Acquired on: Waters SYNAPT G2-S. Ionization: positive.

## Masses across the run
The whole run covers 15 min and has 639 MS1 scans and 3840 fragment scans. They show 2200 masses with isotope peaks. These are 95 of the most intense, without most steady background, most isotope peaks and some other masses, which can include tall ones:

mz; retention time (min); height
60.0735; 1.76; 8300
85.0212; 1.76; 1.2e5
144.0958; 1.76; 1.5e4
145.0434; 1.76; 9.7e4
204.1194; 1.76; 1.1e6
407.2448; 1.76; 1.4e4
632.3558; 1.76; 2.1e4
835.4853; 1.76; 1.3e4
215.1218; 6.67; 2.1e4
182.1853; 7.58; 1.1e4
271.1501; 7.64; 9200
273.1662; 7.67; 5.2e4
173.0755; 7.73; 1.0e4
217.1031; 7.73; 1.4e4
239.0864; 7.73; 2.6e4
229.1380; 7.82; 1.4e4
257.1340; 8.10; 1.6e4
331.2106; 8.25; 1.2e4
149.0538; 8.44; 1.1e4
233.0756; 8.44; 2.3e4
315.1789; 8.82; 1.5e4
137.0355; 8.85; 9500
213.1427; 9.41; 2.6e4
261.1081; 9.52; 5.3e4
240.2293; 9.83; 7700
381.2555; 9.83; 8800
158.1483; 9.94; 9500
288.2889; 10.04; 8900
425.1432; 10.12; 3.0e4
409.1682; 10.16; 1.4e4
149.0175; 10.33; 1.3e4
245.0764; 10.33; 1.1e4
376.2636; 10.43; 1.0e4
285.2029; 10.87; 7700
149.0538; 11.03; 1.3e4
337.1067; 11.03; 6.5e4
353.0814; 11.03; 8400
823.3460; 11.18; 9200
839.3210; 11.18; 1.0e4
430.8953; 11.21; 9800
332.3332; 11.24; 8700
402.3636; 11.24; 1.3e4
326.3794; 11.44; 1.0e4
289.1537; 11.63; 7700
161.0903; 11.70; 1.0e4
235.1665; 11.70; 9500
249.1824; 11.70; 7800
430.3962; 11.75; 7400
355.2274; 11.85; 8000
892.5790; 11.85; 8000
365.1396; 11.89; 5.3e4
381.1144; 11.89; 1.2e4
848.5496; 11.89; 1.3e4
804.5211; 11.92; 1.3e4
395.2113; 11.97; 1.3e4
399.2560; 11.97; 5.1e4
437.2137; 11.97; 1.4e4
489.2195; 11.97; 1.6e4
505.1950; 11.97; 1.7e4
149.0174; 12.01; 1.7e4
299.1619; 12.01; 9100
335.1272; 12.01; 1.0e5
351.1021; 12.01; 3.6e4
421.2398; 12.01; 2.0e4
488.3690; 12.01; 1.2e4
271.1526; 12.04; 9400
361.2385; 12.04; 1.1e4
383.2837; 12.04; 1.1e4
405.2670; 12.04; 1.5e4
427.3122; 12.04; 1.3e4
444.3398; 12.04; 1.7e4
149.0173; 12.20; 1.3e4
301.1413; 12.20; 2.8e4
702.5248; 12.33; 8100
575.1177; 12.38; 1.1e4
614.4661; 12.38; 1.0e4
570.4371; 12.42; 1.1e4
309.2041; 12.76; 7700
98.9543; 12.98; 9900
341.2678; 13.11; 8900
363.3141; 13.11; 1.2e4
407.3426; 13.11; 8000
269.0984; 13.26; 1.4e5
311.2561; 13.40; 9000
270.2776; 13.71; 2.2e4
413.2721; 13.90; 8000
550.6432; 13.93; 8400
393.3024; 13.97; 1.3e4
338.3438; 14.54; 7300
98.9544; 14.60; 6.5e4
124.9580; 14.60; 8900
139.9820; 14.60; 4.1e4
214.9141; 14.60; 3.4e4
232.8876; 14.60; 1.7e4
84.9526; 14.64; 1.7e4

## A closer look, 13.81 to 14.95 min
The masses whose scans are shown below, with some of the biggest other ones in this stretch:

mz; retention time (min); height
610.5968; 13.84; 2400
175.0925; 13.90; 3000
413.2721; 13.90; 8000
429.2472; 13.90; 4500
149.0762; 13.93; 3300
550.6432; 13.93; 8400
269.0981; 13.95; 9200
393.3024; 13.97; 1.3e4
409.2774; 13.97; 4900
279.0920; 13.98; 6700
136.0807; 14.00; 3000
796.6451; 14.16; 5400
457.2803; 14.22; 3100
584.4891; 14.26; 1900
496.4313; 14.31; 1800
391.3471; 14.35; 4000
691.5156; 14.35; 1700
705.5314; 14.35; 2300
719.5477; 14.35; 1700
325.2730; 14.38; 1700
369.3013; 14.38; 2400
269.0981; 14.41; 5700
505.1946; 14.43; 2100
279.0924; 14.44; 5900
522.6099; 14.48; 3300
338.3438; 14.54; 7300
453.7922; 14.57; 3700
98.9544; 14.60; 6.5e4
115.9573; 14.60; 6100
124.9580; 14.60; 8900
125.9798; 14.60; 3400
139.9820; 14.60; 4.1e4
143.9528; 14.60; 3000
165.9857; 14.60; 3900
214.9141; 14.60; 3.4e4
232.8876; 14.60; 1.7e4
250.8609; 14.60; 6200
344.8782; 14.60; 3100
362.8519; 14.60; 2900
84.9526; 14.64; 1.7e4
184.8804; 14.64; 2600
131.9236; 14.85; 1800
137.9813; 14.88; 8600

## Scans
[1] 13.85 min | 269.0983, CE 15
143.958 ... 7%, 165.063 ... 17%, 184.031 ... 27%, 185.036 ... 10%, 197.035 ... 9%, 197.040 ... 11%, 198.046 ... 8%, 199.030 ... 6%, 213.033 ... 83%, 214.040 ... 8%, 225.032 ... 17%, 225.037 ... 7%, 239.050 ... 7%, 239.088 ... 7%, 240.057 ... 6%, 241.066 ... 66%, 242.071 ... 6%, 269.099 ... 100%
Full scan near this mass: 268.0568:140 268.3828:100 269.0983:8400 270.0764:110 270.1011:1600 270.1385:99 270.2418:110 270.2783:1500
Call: Precursor loses C2H4 to 241.066. Best ion formula, uncertain: C17H17OS+. This scan alone may not settle the call.

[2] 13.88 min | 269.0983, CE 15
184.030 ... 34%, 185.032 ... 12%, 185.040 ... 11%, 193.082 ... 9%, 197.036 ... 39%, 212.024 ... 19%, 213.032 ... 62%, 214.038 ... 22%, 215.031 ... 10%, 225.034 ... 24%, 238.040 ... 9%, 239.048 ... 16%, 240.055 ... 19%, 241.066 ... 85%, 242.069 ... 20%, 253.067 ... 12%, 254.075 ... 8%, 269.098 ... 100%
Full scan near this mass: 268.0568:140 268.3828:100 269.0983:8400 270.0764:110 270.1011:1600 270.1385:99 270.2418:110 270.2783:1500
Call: Precursor loses C2H4 to 241.066. Best ion formula, uncertain: C17H17OS+. This scan alone may not settle the call. Some main peaks are unassigned, so the spectrum may be mixed.

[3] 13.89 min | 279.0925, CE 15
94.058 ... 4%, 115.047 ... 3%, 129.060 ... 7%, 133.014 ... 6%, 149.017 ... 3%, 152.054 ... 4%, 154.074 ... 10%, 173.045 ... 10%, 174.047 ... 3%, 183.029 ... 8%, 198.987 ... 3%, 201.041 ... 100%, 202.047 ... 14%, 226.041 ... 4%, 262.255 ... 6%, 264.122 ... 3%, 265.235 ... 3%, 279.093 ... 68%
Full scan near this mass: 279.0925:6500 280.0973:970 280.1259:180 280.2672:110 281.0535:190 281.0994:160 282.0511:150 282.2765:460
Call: Tentatively Triphenylphosphine oxide, O=P(c1ccccc1)(c1ccccc1)c1ccccc1 (C18H15OP, [M+H]+). Some main peaks are unassigned, so the spectrum may be mixed.

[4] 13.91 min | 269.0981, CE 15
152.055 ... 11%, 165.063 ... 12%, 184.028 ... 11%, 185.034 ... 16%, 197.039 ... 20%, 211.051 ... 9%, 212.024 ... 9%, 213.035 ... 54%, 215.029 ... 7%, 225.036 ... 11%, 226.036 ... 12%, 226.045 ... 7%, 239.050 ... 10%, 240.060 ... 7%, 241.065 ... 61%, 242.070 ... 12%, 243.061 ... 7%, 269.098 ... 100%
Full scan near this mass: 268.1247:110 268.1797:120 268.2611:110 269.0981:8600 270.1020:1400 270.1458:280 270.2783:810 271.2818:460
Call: Precursor loses C2H4 to 241.065, C4H8 to 213.035. Tentatively 2,4-Diethyl-thioxanthen-9-one, CCc1cc(CC)c2sc3ccccc3c(=O)c2c1 (C17H16OS, [M+H]+). This scan alone may not settle the call. Estimated probability 0.59.
Chance of each structure for C17H16OS [M+H]+:
59% 2,4-Diethyl-thioxanthen-9-one, CCc1cc(CC)c2sc3ccccc3c(=O)c2c1
41% something else

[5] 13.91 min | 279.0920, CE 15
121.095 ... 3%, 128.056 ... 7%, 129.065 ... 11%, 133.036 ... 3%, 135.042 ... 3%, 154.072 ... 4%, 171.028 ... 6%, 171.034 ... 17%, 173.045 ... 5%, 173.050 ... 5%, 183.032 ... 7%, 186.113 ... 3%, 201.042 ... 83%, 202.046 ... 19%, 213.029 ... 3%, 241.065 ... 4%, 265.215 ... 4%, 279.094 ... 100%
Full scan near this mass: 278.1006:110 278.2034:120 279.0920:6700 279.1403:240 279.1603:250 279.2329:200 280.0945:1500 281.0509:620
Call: Composition C18H16OP+; not identified further. This scan alone may not settle the call.

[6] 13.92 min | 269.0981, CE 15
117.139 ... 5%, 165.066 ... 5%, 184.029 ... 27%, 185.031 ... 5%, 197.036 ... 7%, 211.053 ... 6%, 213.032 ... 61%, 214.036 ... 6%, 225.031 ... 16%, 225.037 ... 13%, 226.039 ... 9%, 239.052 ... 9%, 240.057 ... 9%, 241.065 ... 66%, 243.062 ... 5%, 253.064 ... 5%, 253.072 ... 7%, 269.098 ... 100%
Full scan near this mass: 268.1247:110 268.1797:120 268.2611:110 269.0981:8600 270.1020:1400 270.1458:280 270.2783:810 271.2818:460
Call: Precursor loses C2H4 to 241.065. Best ion formula, uncertain: C17H17OS+. This scan alone may not settle the call.

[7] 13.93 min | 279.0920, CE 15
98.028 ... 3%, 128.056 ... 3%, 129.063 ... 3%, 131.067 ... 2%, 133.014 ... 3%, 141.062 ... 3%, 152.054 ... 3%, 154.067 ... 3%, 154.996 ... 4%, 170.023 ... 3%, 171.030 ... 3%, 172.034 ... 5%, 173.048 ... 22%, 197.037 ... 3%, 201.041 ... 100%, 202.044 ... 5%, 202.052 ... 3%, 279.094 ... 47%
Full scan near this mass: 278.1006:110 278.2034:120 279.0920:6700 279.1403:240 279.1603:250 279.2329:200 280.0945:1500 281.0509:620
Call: Tentatively Triphenylphosphine oxide, O=P(c1ccccc1)(c1ccccc1)c1ccccc1 (C18H15OP, [M+H]+). Some main peaks are unassigned, so the spectrum may be mixed.

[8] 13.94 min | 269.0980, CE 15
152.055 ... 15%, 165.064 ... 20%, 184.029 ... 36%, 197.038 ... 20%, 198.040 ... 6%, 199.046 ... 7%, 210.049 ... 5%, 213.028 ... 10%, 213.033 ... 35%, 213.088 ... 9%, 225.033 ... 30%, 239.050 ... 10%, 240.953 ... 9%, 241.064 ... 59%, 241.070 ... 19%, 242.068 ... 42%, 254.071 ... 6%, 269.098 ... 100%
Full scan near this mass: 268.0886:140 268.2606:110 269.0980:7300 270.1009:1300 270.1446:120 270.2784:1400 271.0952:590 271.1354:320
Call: Precursor loses C2H4 to 241.064, C4H8 to 213.033. Peaks explained: 241.064 C15H13OS+, 239.050 C15H11OS+, 225.033 C14H9OS+. Tentatively 2,4-Diethyl-thioxanthen-9-one, CCc1cc(CC)c2sc3ccccc3c(=O)c2c1 (C17H16OS, [M+H]+).

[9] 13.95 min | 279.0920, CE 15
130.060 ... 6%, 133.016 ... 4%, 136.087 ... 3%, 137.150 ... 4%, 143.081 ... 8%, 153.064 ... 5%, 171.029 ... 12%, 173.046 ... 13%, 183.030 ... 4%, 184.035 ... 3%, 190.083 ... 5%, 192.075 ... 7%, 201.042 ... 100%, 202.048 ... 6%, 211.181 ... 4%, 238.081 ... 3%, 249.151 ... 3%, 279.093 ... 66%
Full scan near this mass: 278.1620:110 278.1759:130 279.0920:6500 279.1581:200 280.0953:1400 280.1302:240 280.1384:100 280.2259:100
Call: [M+H]+ of C18H15OP, probably Triphenylphosphine oxide, O=P(c1ccccc1)(c1ccccc1)c1ccccc1. Some main peaks are unassigned, so the spectrum may be mixed.

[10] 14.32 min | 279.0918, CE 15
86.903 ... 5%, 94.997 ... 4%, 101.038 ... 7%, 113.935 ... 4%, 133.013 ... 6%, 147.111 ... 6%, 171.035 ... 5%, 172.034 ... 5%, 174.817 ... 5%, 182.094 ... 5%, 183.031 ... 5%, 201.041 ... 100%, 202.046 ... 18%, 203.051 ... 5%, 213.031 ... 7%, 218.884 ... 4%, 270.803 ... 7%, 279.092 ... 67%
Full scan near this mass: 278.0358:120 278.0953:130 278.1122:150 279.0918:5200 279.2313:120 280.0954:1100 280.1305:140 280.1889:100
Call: Best ion formula, uncertain: C18H16OP+. Some main peaks are unassigned, so the spectrum may be mixed.

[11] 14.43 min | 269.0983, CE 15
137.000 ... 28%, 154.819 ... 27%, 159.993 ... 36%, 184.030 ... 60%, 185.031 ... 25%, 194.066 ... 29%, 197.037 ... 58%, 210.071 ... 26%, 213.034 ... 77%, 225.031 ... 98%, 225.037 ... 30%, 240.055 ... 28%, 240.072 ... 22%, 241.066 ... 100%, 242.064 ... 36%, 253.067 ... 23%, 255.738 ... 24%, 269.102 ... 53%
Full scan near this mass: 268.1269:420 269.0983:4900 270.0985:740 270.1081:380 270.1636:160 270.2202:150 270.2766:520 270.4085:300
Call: Precursor loses C2H4 to 241.066, C4H8 to 213.034. Tentatively 2,4-Diethyl-thioxanthen-9-one, CCc1cc(CC)c2sc3ccccc3c(=O)c2c1 (C17H16OS, [M+H]+). Some main peaks are unassigned, so the spectrum may be mixed.

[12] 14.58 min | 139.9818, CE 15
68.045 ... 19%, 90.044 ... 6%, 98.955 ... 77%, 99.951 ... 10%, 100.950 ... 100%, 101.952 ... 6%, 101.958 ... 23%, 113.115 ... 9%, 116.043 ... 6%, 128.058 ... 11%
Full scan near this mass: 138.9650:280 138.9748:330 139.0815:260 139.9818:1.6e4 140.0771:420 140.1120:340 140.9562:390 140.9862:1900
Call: Likely inorganic or metal-containing ion. This scan alone may not settle the call. Estimated probability 0.78.

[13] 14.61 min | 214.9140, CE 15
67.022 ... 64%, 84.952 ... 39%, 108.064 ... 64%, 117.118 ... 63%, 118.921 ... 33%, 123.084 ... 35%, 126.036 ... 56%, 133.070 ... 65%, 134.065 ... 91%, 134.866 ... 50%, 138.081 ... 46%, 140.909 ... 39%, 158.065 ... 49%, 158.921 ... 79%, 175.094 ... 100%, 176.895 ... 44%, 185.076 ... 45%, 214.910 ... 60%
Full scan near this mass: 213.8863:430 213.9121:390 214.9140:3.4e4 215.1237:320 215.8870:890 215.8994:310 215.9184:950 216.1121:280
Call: Unassigned.

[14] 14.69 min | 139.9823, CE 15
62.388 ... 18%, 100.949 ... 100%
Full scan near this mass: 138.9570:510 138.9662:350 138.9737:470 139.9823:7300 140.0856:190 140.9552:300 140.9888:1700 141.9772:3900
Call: Likely inorganic or metal-containing ion. This scan alone may not settle the call. Estimated probability 0.78.

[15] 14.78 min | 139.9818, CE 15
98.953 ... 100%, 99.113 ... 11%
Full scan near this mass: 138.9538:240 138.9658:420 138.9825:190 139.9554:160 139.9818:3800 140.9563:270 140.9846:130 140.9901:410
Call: Likely inorganic or metal-containing ion. This scan alone may not settle the call. Estimated probability 0.78.

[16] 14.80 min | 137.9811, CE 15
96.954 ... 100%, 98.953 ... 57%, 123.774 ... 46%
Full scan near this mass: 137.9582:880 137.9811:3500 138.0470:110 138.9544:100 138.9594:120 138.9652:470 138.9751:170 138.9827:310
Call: Likely inorganic or metal-containing ion. This scan alone may not settle the call. Estimated probability 0.78.

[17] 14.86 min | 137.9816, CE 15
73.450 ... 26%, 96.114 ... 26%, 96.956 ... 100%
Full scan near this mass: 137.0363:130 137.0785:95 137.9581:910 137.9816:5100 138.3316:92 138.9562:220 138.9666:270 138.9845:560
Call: Likely inorganic or metal-containing ion. This scan alone may not settle the call. Estimated probability 0.78.

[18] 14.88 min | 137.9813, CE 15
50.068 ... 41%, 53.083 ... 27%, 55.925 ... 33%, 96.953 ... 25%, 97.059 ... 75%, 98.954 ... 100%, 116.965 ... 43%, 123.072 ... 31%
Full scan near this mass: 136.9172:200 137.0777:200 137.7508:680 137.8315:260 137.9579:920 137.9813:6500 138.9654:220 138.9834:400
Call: Likely inorganic or metal-containing ion. This scan alone may not settle the call. Estimated probability 0.78.

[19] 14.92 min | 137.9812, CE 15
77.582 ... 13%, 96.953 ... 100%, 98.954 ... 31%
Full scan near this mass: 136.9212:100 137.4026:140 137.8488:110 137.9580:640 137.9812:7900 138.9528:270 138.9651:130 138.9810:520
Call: Likely inorganic or metal-containing ion. This scan alone may not settle the call. Estimated probability 0.78.

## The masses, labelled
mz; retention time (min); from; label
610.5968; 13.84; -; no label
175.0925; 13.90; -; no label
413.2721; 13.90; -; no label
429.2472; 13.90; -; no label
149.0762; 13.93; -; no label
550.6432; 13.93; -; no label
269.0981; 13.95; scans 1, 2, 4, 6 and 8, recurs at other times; tentatively 2,4-Diethyl-thioxanthen-9-one, C17H16OS [M+H]+, usually a lab contaminant (perhaps background, or a peak's tail)
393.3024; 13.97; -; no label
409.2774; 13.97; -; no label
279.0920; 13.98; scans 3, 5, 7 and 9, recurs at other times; likely Triphenylphosphine oxide, C18H15OP [M+H]+ (the spectrum may be mixed), usually a lab contaminant (perhaps background, or a peak's tail)
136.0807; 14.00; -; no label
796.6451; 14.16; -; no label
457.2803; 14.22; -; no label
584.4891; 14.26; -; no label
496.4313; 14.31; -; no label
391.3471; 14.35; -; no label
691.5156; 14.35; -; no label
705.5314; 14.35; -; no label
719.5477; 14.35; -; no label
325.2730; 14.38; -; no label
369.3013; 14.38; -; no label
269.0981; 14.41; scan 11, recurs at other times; tentatively 2,4-Diethyl-thioxanthen-9-one, C17H16OS [M+H]+ (the spectrum may be mixed), usually a lab contaminant (perhaps background, or a peak's tail)
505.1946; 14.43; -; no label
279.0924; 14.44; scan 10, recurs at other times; tentatively C18H16OP+ (the spectrum may be mixed) (perhaps background, or a peak's tail)
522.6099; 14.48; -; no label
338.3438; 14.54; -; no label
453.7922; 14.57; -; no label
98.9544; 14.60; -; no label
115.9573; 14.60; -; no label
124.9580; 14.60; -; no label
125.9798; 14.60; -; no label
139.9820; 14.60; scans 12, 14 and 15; probably an inorganic or metal-containing ion
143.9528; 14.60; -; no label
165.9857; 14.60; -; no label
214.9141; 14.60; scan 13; no label
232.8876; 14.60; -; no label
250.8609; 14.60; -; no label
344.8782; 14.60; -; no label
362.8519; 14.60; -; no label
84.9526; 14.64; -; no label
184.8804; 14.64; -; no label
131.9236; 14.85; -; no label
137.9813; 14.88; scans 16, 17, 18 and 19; probably an inorganic or metal-containing ion